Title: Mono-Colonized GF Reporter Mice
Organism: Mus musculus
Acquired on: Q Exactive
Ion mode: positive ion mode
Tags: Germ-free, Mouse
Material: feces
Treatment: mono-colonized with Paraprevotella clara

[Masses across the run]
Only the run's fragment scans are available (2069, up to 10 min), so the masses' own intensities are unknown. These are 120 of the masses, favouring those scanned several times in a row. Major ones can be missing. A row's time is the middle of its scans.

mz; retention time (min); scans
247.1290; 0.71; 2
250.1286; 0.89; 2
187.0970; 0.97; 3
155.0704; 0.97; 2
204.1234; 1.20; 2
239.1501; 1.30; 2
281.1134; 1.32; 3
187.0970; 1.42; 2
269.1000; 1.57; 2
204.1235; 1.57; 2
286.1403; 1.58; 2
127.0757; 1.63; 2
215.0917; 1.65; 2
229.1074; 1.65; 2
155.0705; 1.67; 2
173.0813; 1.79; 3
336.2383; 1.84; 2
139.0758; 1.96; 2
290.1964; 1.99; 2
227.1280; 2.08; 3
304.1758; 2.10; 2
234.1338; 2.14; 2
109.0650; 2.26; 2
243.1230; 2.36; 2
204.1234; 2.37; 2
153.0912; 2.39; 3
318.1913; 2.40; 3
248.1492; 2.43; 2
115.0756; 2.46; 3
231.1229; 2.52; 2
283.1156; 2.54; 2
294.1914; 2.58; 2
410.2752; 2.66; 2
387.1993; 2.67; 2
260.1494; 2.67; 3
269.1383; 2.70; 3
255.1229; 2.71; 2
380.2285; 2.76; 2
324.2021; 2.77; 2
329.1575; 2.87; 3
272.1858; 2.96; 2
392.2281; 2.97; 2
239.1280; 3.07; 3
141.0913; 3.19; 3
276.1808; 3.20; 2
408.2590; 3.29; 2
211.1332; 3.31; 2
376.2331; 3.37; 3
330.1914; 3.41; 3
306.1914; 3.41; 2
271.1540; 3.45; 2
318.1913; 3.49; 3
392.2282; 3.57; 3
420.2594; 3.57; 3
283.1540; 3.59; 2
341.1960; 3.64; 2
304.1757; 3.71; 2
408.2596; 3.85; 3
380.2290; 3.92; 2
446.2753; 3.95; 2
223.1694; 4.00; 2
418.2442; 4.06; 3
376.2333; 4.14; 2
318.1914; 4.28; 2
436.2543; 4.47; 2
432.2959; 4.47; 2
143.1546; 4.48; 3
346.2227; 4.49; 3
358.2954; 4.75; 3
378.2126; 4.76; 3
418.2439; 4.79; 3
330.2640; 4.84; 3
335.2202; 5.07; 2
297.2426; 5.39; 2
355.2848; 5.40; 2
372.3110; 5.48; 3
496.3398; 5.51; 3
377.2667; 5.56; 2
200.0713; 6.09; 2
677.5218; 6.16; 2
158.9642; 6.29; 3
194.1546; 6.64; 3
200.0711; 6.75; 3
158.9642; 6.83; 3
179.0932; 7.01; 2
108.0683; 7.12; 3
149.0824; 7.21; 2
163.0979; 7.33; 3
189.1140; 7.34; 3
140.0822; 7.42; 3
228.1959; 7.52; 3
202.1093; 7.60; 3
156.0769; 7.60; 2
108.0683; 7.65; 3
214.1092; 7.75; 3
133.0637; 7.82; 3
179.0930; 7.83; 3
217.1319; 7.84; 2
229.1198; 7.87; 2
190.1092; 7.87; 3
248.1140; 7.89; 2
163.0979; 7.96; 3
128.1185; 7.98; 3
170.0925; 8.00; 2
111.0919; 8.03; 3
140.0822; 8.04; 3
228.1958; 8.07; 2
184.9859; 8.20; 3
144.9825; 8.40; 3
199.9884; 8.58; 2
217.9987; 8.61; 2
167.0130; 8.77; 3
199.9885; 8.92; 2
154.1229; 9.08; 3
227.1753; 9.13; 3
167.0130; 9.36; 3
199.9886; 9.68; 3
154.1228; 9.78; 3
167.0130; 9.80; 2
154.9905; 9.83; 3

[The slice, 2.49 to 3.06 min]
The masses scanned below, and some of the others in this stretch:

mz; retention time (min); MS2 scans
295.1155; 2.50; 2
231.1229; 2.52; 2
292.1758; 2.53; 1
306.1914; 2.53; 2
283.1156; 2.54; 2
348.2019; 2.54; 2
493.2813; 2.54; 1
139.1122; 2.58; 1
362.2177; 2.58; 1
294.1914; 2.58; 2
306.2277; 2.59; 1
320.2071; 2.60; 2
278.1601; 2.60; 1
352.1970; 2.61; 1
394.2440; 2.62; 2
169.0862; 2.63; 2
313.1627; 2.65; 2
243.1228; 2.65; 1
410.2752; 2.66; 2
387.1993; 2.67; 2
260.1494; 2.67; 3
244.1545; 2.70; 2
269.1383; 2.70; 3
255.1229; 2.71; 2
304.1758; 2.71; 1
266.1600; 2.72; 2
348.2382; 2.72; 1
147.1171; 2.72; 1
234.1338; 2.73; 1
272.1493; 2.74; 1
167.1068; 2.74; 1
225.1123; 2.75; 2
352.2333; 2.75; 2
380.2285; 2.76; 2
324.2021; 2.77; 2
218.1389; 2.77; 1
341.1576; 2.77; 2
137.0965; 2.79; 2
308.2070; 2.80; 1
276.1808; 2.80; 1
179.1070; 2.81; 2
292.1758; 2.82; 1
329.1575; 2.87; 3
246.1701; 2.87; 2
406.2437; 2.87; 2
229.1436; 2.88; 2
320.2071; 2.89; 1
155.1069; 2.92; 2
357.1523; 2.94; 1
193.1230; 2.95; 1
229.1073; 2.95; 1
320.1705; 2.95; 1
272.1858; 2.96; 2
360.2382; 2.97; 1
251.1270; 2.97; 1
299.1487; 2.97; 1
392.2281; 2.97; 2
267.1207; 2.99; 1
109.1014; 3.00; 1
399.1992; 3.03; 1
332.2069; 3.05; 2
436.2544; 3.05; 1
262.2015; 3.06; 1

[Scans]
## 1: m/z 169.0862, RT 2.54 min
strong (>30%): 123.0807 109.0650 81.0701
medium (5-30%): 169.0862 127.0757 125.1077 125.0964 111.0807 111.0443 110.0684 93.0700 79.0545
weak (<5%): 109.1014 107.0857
Ion formula C9H13O3+; adduct and structure open. Estimated probability 1.00.
Assigned peaks: 79.0545 C6H7+ loss of C3H6O3; 81.0701 C6H9+ loss of C3H4O3; 93.0700 C7H9+ loss of C2H4O3; 107.0857 C8H11+ loss of CH2O3; 109.0650 C7H9O+ loss of C2H4O2; 111.0443 C6H7O2+ loss of C3H6O; 111.0807 C7H11O+ loss of C2H2O2; 125.0964 C8H13O+ loss of CO2; 127.0757 C7H11O2+ loss of C2H2O; 169.0862 C9H13O3+ precursor

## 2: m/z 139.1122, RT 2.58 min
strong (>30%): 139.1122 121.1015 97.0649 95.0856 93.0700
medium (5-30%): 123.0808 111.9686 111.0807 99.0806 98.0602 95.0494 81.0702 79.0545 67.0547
Ion formula C9H15O+; adduct and structure open. Estimated probability 1.00.
Assigned peaks: 67.0547 C5H7+ loss of C4H8O; 79.0545 C6H7+ loss of C3H8O; 81.0702 C6H9+ loss of C3H6O; 93.0700 C7H9+ loss of C2H6O; 95.0494 C6H7O+ loss of C3H8; 95.0856 C7H11+ loss of C2H4O; 97.0649 C6H9O+ loss of C3H6; 99.0806 C6H11O+ loss of C3H4; 111.0807 C7H11O+ loss of C2H4; 139.1122 C9H15O+ precursor

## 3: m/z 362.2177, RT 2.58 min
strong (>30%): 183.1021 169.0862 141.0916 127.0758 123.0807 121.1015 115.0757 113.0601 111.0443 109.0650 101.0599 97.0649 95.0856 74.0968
Best ion formula, uncertain: C17H32NO7+. Estimated probability 0.80.
Assigned peaks: 95.0856 C7H11+; 97.0649 C6H9O+; 101.0599 C5H9O2+; 109.0650 C7H9O+; 111.0443 C6H7O2+; 113.0601 C6H9O2+; 115.0757 C6H11O2+; 127.0758 C7H11O2+; 141.0916 C8H13O2+; 169.0862 C9H13O3+ loss of C8H19NO4; 183.1021 C10H15O3+ loss of C7H17NO4

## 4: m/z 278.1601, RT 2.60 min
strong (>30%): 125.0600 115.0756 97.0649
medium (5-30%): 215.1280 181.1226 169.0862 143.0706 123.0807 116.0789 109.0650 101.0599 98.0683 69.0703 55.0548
Ion C12H24NO6+, likely [M+NH4]+ of C12H20O6; structure open. Estimated probability 0.92.
Assigned peaks: 55.0548 C4H7+; 69.0703 C5H9+; 97.0649 C6H9O+ loss of C6H15NO5; 101.0599 C5H9O2+ loss of C7H15NO4; 109.0650 C7H9O+; 115.0756 C6H11O2+ loss of C6H13NO4; 125.0600 C7H9O2+; 143.0706 C7H11O3+ loss of C5H13NO3; 169.0862 C9H13O3+; 181.1226 C11H17O2+; 215.1280 C11H19O4+ loss of CH5NO2

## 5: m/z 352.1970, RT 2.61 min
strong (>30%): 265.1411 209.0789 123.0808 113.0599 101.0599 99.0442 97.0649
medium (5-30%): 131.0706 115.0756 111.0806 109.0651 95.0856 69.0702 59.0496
Ion C15H30NO8+, likely [M+NH4]+ of C15H26O8; structure open. Estimated probability 0.90.
Assigned peaks: 59.0496 C3H7O+; 69.0702 C5H9+; 95.0856 C7H11+; 97.0649 C6H9O+; 99.0442 C5H7O2+; 101.0599 C5H9O2+; 109.0651 C7H9O+; 111.0806 C7H11O+; 113.0599 C6H9O2+; 115.0756 C6H11O2+; 131.0706 C6H11O3+

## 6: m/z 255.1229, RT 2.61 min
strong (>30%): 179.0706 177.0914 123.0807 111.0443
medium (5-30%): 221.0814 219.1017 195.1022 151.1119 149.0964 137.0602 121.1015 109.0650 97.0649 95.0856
Ion formula C13H19O5+; adduct and structure open. Estimated probability 0.94.
Assigned peaks: 95.0856 C7H11+ loss of C6H8O5; 97.0649 C6H9O+ loss of C7H10O4; 109.0650 C7H9O+ loss of C6H10O4; 111.0443 C6H7O2+ loss of C7H12O3; 137.0602 C8H9O2+ loss of C5H10O3; 149.0964 C10H13O+ loss of C3H6O4; 151.1119 C10H15O+ loss of C3H4O4; 177.0914 C11H13O2+ loss of C2H6O3; 179.0706 C10H11O3+ loss of C3H8O2; 195.1022 C11H15O3+ loss of C2H4O2; 219.1017 C13H15O3+ loss of 2 H2O; 221.0814 C12H13O4+

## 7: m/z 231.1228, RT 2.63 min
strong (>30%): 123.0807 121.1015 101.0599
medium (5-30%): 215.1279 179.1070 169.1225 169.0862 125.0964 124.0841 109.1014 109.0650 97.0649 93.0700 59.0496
Best ion formula, uncertain: C11H19O5+. Estimated probability 0.62.
Assigned peaks: 59.0496 C3H7O+ loss of C8H12O4; 93.0700 C7H9+ loss of C4H10O5; 97.0649 C6H9O+ loss of C5H10O4; 101.0599 C5H9O2+ loss of C6H10O3; 109.0650 C7H9O+ loss of C4H10O4; 109.1014 C8H13+ loss of C3H6O5; 125.0964 C8H13O+ loss of C3H6O4; 169.0862 C9H13O3+ loss of C2H6O2; 169.1225 C10H17O2+ loss of CH2O3

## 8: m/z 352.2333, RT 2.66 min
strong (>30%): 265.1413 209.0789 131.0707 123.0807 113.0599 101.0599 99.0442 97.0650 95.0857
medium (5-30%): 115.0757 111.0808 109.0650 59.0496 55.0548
Ion C16H34NO7+, likely [M+NH4]+ of C16H30O7; structure open. Estimated probability 0.94. Class: Organooxygen compounds.
Assigned peaks: 55.0548 C4H7+; 59.0496 C3H7O+; 95.0857 C7H11+; 97.0650 C6H9O+; 99.0442 C5H7O2+; 101.0599 C5H9O2+; 109.0650 C7H9O+; 111.0808 C7H11O+; 113.0599 C6H9O2+; 115.0757 C6H11O2+; 131.0707 C6H11O3+

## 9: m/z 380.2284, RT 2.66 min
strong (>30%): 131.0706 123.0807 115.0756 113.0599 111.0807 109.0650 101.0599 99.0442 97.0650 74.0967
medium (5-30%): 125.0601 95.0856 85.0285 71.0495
Ion formula C17H34NO8+; adduct and structure open. Estimated probability 0.97.
Assigned peaks: 71.0495 C4H7O+; 85.0285 C4H5O2+; 95.0856 C7H11+; 97.0650 C6H9O+; 99.0442 C5H7O2+; 101.0599 C5H9O2+; 109.0650 C7H9O+; 111.0807 C7H11O+; 113.0599 C6H9O2+; 115.0756 C6H11O2+; 125.0601 C7H9O2+; 131.0706 C6H11O3+

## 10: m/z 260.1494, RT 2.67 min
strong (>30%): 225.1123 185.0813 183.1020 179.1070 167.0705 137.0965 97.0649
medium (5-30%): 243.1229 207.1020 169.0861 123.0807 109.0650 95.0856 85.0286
Ion formula C12H22NO5+; adduct and structure open. Estimated probability 1.00.
Assigned peaks: 85.0286 C4H5O2+ loss of C8H17NO3; 95.0856 C7H11+ loss of C5H11NO5; 97.0649 C6H9O+ loss of C6H13NO4; 109.0650 C7H9O+ loss of C5H13NO4; 167.0705 C9H11O3+; 169.0861 C9H13O3+ loss of C3H9NO2; 179.1070 C11H15O2+; 183.1020 C10H15O3+ loss of C2H7NO2; 185.0813 C9H13O4+ loss of C3H9NO; 207.1020 C12H15O3+ loss of 2 H2O + NH3; 225.1123 C12H17O4+ loss of H2O + NH3; 243.1229 C12H19O5+ loss of NH3

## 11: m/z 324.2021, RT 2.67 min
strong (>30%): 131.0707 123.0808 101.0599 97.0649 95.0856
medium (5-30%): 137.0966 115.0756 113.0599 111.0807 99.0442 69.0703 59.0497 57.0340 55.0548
Ion C14H30NO7+, likely [M+NH4]+ of C14H26O7; structure open. Estimated probability 0.92.
Assigned peaks: 55.0548 C4H7+; 57.0340 C3H5O+; 59.0497 C3H7O+; 69.0703 C5H9+; 95.0856 C7H11+; 97.0649 C6H9O+; 99.0442 C5H7O2+; 101.0599 C5H9O2+; 111.0807 C7H11O+; 113.0599 C6H9O2+; 115.0756 C6H11O2+; 131.0707 C6H11O3+ loss of C8H19NO4

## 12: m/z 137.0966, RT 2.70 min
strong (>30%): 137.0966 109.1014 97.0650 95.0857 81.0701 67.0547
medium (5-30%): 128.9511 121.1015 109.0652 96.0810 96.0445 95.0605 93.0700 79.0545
Ion formula C9H13O+; adduct and structure open. Estimated probability 1.00.
Assigned peaks: 67.0547 C5H7+ loss of C4H6O; 79.0545 C6H7+ loss of C3H6O; 81.0701 C6H9+ loss of C3H4O; 93.0700 C7H9+ loss of C2H4O; 95.0857 C7H11+ loss of C2H2O; 97.0650 C6H9O+ loss of C3H4; 109.0652 C7H9O+ loss of C2H4; 109.1014 C8H13+ loss of CO

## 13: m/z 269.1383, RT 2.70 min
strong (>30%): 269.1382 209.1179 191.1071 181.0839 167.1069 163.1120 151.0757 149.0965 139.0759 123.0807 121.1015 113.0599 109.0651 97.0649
Best ion formula, uncertain: C14H21O5+. This ion alone may not settle the call. Estimated probability 0.90.
Assigned peaks: 97.0649 C6H9O+ loss of C8H12O4; 109.0651 C7H9O+ loss of C7H12O4; 113.0599 C6H9O2+ loss of C8H12O3; 139.0759 C8H11O2+ loss of C6H10O3; 149.0965 C10H13O+ loss of C4H8O4; 151.0757 C9H11O2+ loss of C5H10O3; 163.1120 C11H15O+ loss of C3H6O4; 167.1069 C10H15O2+ loss of C4H6O3; 191.1071 C12H15O2+ loss of C2H6O3; 209.1179 C12H17O3+ loss of C2H4O2; 269.1382 C14H21O5+ precursor

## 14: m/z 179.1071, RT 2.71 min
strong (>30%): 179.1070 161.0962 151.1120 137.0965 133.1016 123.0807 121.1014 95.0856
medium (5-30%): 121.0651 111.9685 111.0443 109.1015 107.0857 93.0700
Ion formula C11H15O2+; adduct and structure open. Estimated probability 1.00.
Assigned peaks: 93.0700 C7H9+ loss of C4H6O2; 95.0856 C7H11+ loss of C4H4O2; 107.0857 C8H11+ loss of C3H4O2; 109.1015 C8H13+ loss of C3H2O2; 111.0443 C6H7O2+ loss of C5H8; 121.0651 C8H9O+ loss of C3H6O; 133.1016 C10H13+ loss of CH2O2; 151.1120 C10H15O+ loss of CO; 161.0962 C11H13O+ loss of H2O; 179.1070 C11H15O2+ precursor

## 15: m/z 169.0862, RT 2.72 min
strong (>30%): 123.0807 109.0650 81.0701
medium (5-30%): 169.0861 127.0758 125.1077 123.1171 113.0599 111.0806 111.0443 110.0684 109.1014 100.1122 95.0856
Ion formula C9H13O3+; adduct and structure open. Estimated probability 1.00.
Assigned peaks: 81.0701 C6H9+ loss of C3H4O3; 95.0856 C7H11+ loss of C2H2O3; 109.0650 C7H9O+ loss of C2H4O2; 111.0443 C6H7O2+ loss of C3H6O; 111.0806 C7H11O+ loss of C2H2O2; 113.0599 C6H9O2+ loss of C3H4O; 127.0758 C7H11O2+ loss of C2H2O; 169.0861 C9H13O3+ precursor

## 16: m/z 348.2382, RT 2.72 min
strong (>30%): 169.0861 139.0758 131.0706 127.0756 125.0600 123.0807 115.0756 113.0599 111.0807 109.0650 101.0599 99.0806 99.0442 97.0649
Best ion formula, uncertain: C17H34NO6+. Estimated probability 0.80.
Assigned peaks: 97.0649 C6H9O+; 99.0442 C5H7O2+; 99.0806 C6H11O+; 101.0599 C5H9O2+; 109.0650 C7H9O+; 111.0807 C7H11O+; 113.0599 C6H9O2+; 115.0756 C6H11O2+; 125.0600 C7H9O2+; 127.0756 C7H11O2+; 131.0706 C6H11O3+; 139.0758 C8H11O2+; 169.0861 C9H13O3+

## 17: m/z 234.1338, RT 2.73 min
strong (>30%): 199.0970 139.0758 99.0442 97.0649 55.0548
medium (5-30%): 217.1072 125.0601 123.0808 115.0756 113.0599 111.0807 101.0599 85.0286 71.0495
Ion formula C10H20NO5+; adduct and structure open. Estimated probability 1.00.
Assigned peaks: 55.0548 C4H7+ loss of C6H13NO5; 71.0495 C4H7O+ loss of C6H13NO4; 85.0286 C4H5O2+ loss of C6H15NO3; 97.0649 C6H9O+ loss of C4H11NO4; 99.0442 C5H7O2+ loss of C5H13NO3; 101.0599 C5H9O2+ loss of C5H11NO3; 111.0807 C7H11O+ loss of C3H9NO4; 113.0599 C6H9O2+ loss of C4H11NO3; 115.0756 C6H11O2+ loss of C4H9NO3; 125.0601 C7H9O2+; 139.0758 C8H11O2+; 199.0970 C10H15O4+ loss of H2O + NH3; 217.1072 C10H17O5+ loss of NH3

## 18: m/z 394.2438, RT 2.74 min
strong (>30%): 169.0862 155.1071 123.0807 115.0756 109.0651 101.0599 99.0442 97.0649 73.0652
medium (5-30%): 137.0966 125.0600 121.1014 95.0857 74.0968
Ion formula C18H36NO8+; adduct and structure open. Estimated probability 0.99.
Assigned peaks: 73.0652 C4H9O+; 95.0857 C7H11+; 97.0649 C6H9O+; 99.0442 C5H7O2+; 101.0599 C5H9O2+; 109.0651 C7H9O+; 115.0756 C6H11O2+; 125.0600 C7H9O2+; 155.1071 C9H15O2+; 169.0862 C9H13O3+

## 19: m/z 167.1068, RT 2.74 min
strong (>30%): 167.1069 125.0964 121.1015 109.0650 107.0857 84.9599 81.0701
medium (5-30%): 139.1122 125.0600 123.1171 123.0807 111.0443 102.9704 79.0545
Ion formula C10H15O2+; adduct and structure open. Estimated probability 0.99.
Assigned peaks: 79.0545 C6H7+ loss of C4H8O2; 81.0701 C6H9+ loss of C4H6O2; 107.0857 C8H11+ loss of C2H4O2; 109.0650 C7H9O+ loss of C3H6O; 111.0443 C6H7O2+ loss of C4H8; 123.1171 C9H15+ loss of CO2; 125.0600 C7H9O2+ loss of C3H6; 125.0964 C8H13O+ loss of C2H2O; 139.1122 C9H15O+ loss of CO; 167.1069 C10H15O2+ precursor

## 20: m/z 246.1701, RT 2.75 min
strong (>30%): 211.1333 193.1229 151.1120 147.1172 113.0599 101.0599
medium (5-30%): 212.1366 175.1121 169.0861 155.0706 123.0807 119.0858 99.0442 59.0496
Ion formula C12H24NO4+; adduct and structure open. Estimated probability 1.00.
Assigned peaks: 59.0496 C3H7O+ loss of C9H17NO3; 99.0442 C5H7O2+ loss of C7H17NO2; 101.0599 C5H9O2+ loss of C7H15NO2; 113.0599 C6H9O2+ loss of C6H15NO2; 119.0858 C9H11+; 147.1172 C11H15+; 151.1120 C10H15O+; 169.0861 C9H13O3+; 175.1121 C12H15O+; 193.1229 C12H17O2+ loss of 2 H2O + NH3; 211.1333 C12H19O3+ loss of H2O + NH3

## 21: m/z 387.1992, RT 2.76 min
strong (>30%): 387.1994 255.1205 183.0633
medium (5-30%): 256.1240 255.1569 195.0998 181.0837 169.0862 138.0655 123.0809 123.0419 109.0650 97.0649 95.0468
Ion C17H32NaO8+, likely [M+Na]+ of C17H32O8; structure open. Estimated probability 0.96.
Assigned peaks: 95.0468 C4H8NaO+; 97.0649 C6H9O+; 109.0650 C7H9O+; 123.0419 C5H8NaO2+; 169.0862 C9H13O3+; 181.0837 C8H14NaO3+; 183.0633 C7H12NaO4+; 195.0998 C9H16NaO3+ loss of C8H16O5; 255.1205 C11H20NaO5+ loss of C6H12O3; 255.1569 C12H24NaO4+ loss of C5H8O4; 387.1994 C17H32NaO8+ precursor

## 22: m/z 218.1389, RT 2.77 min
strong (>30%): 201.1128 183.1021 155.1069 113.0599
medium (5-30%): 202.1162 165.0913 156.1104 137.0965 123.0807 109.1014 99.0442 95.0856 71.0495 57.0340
Ion formula C10H20NO4+; adduct and structure open. Estimated probability 1.00.
Assigned peaks: 57.0340 C3H5O+ loss of C7H15NO3; 71.0495 C4H7O+ loss of C6H13NO3; 95.0856 C7H11+ loss of C3H9NO4; 99.0442 C5H7O2+ loss of C5H13NO2; 109.1014 C8H13+ loss of C2H7NO4; 113.0599 C6H9O2+ loss of C4H11NO2; 155.1069 C9H15O2+ loss of CH5NO2; 165.0913 C10H13O2+ loss of 2 H2O + NH3; 183.1021 C10H15O3+ loss of H2O + NH3; 201.1128 C10H17O4+ loss of NH3

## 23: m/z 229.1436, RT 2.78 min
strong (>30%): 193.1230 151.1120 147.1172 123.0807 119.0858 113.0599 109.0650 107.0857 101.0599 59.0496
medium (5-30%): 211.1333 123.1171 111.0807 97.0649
Ion C12H21O4+, likely [M+H]+ of C12H20O4; structure open. Estimated probability 0.96.
Assigned peaks: 59.0496 C3H7O+ loss of C9H14O3; 97.0649 C6H9O+ loss of C6H12O3; 101.0599 C5H9O2+ loss of C7H12O2; 107.0857 C8H11+ loss of C4H10O4; 109.0650 C7H9O+ loss of C5H12O3; 111.0807 C7H11O+ loss of C5H10O3; 113.0599 C6H9O2+ loss of C6H12O2; 119.0858 C9H11+; 123.1171 C9H15+ loss of C3H6O4; 147.1172 C11H15+; 151.1120 C10H15O+ loss of C2H6O3; 193.1230 C12H17O2+ loss of 2 H2O; 211.1333 C12H19O3+ loss of H2O

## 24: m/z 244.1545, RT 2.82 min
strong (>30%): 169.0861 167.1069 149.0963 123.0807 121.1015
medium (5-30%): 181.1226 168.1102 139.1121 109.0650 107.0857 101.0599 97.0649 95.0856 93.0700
Ion formula C12H22NO4+; adduct and structure open. Estimated probability 1.00.
Assigned peaks: 93.0700 C7H9+ loss of C5H13NO4; 95.0856 C7H11+ loss of C5H11NO4; 97.0649 C6H9O+ loss of C6H13NO3; 101.0599 C5H9O2+ loss of C7H13NO2; 107.0857 C8H11+ loss of C4H11NO4; 109.0650 C7H9O+ loss of C5H13NO3; 139.1121 C9H15O+ loss of C3H7NO3; 149.0963 C10H13O+; 167.1069 C10H15O2+ loss of C2H7NO2; 169.0861 C9H13O3+ loss of C3H9NO; 181.1226 C11H17O2+ loss of CH5NO2

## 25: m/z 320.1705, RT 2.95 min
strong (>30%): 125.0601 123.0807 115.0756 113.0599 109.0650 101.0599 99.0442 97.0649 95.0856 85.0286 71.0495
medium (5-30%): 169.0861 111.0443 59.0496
Ion formula C14H26NO7+; adduct and structure open. Estimated probability 0.97.
Assigned peaks: 59.0496 C3H7O+; 71.0495 C4H7O+; 85.0286 C4H5O2+; 95.0856 C7H11+; 97.0649 C6H9O+; 99.0442 C5H7O2+; 101.0599 C5H9O2+; 109.0650 C7H9O+; 111.0443 C6H7O2+; 113.0599 C6H9O2+; 115.0756 C6H11O2+; 125.0601 C7H9O2+ loss of C7H17NO5; 169.0861 C9H13O3+ loss of C5H13NO4

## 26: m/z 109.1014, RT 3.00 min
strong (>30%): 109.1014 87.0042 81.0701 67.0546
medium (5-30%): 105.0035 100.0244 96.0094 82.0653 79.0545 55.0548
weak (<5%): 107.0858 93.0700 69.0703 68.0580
Ion formula C8H13+; adduct and structure open. Estimated probability 1.00.
Assigned peaks: 55.0548 C4H7+ loss of C4H6; 67.0546 C5H7+ loss of C3H6; 69.0703 C5H9+ loss of C3H4; 79.0545 C6H7+ loss of C2H6; 81.0701 C6H9+ loss of C2H4; 93.0700 C7H9+ loss of CH4; 109.1014 C8H13+ precursor

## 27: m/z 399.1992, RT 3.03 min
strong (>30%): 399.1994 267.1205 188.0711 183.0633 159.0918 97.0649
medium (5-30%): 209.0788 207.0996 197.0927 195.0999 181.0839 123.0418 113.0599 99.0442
Ion C18H32NaO8+, likely [M+Na]+ of C18H32O8; structure open. Estimated probability 0.93.
Assigned peaks: 97.0649 C6H9O+; 99.0442 C5H7O2+; 113.0599 C6H9O2+; 123.0418 C5H8NaO2+; 181.0839 C8H14NaO3+; 183.0633 C7H12NaO4+; 195.0999 C9H16NaO3+; 207.0996 C10H16NaO3+ loss of C8H16O5; 209.0788 C9H14NaO4+ loss of C9H18O4; 267.1205 C12H20NaO5+ loss of C6H12O3; 399.1994 C18H32NaO8+ precursor

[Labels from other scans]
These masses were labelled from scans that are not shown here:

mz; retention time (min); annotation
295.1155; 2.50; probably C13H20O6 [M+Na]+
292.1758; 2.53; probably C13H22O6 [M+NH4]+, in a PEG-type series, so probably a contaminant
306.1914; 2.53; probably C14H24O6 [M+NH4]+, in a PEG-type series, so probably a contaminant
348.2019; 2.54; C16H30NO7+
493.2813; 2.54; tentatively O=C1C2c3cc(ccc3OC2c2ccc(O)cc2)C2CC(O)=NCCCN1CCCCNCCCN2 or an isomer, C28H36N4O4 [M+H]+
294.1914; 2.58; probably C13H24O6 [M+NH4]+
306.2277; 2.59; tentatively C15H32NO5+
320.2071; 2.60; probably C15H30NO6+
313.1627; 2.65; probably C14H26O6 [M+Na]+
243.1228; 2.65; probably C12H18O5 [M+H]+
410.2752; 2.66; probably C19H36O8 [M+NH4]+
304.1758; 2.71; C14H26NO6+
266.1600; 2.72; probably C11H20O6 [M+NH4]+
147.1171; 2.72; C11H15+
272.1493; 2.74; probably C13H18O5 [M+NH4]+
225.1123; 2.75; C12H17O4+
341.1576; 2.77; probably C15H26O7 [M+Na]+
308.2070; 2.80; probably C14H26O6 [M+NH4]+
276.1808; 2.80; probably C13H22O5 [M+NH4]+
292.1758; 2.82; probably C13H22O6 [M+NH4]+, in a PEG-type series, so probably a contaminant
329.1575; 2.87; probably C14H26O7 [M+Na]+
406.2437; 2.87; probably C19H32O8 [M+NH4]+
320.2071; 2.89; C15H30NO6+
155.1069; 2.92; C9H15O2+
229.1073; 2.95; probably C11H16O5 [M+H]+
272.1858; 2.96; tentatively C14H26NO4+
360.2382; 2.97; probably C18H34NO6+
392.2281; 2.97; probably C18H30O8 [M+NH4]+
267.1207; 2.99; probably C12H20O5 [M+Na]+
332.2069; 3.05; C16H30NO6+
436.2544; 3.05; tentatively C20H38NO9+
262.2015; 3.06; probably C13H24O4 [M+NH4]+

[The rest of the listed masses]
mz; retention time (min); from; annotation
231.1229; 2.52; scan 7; tentatively C11H19O5+
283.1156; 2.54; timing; probably [M+Na]+ of the molecule that gives 278.1601 (C12H20O6)
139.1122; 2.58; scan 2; C9H15O+
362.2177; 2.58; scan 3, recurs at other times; tentatively C17H32NO7+ (perhaps background, or a peak's tail)
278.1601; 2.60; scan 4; probably C12H20O6 [M+NH4]+
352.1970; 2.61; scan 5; probably C15H26O8 [M+NH4]+
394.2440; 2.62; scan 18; C18H36NO8+, in a PEG-type series, so probably a contaminant
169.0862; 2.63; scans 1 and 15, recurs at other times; C9H13O3+ (perhaps background, or a peak's tail)
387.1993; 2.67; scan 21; probably C17H32O8 [M+Na]+
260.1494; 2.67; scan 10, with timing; probably [M+NH4]+ of the molecule that gives 243.1228 (C12H18O5)
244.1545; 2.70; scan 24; C12H22NO4+
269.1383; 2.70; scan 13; tentatively C14H21O5+
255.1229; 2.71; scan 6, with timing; probably [M+H]+ of the molecule that gives 272.1493 (C13H18O5)
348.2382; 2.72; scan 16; tentatively C17H34NO6+
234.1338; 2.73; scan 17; C10H20NO5+
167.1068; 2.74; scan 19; C10H15O2+
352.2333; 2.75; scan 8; probably C16H30O7 [M+NH4]+
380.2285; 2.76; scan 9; C17H34NO8+, in a PEG-type series, so probably a contaminant
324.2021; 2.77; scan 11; probably C14H26O7 [M+NH4]+
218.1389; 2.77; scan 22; C10H20NO4+, in a PEG-type series, so probably a contaminant
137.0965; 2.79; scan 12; C9H13O+
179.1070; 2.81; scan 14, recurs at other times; C11H15O2+ (perhaps background, or a peak's tail)
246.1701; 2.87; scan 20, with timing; probably [M+NH4]+ of the molecule that gives 229.1436 (C12H20O4)
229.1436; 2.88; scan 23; probably C12H20O4 [M+H]+
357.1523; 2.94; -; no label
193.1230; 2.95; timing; probably [M+H-2H2O]+ of the molecule that gives 229.1436 (C12H20O4)
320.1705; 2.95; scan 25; C14H26NO7+
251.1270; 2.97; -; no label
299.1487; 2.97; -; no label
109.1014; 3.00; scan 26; C8H13+
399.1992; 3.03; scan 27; probably C18H32O8 [M+Na]+

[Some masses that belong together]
- At 2.60 min, 2 masses probably come from one molecule, C12H20O6: 278.1601 [M+NH4]+ and 283.1156 [M+Na]+.
- At 2.65 min, 2 masses probably come from one molecule, C12H18O5: 243.1228 [M+H]+ and 260.1494 [M+NH4]+.
- At 2.74 min, 2 masses probably come from one molecule, C13H18O5: 272.1493 [M+NH4]+ and 255.1229 [M+H]+.
- At 2.88 min, 3 masses probably come from one molecule, C12H20O4: 229.1436 [M+H]+, 246.1701 [M+NH4]+ and 193.1230 [M+H-2H2O]+.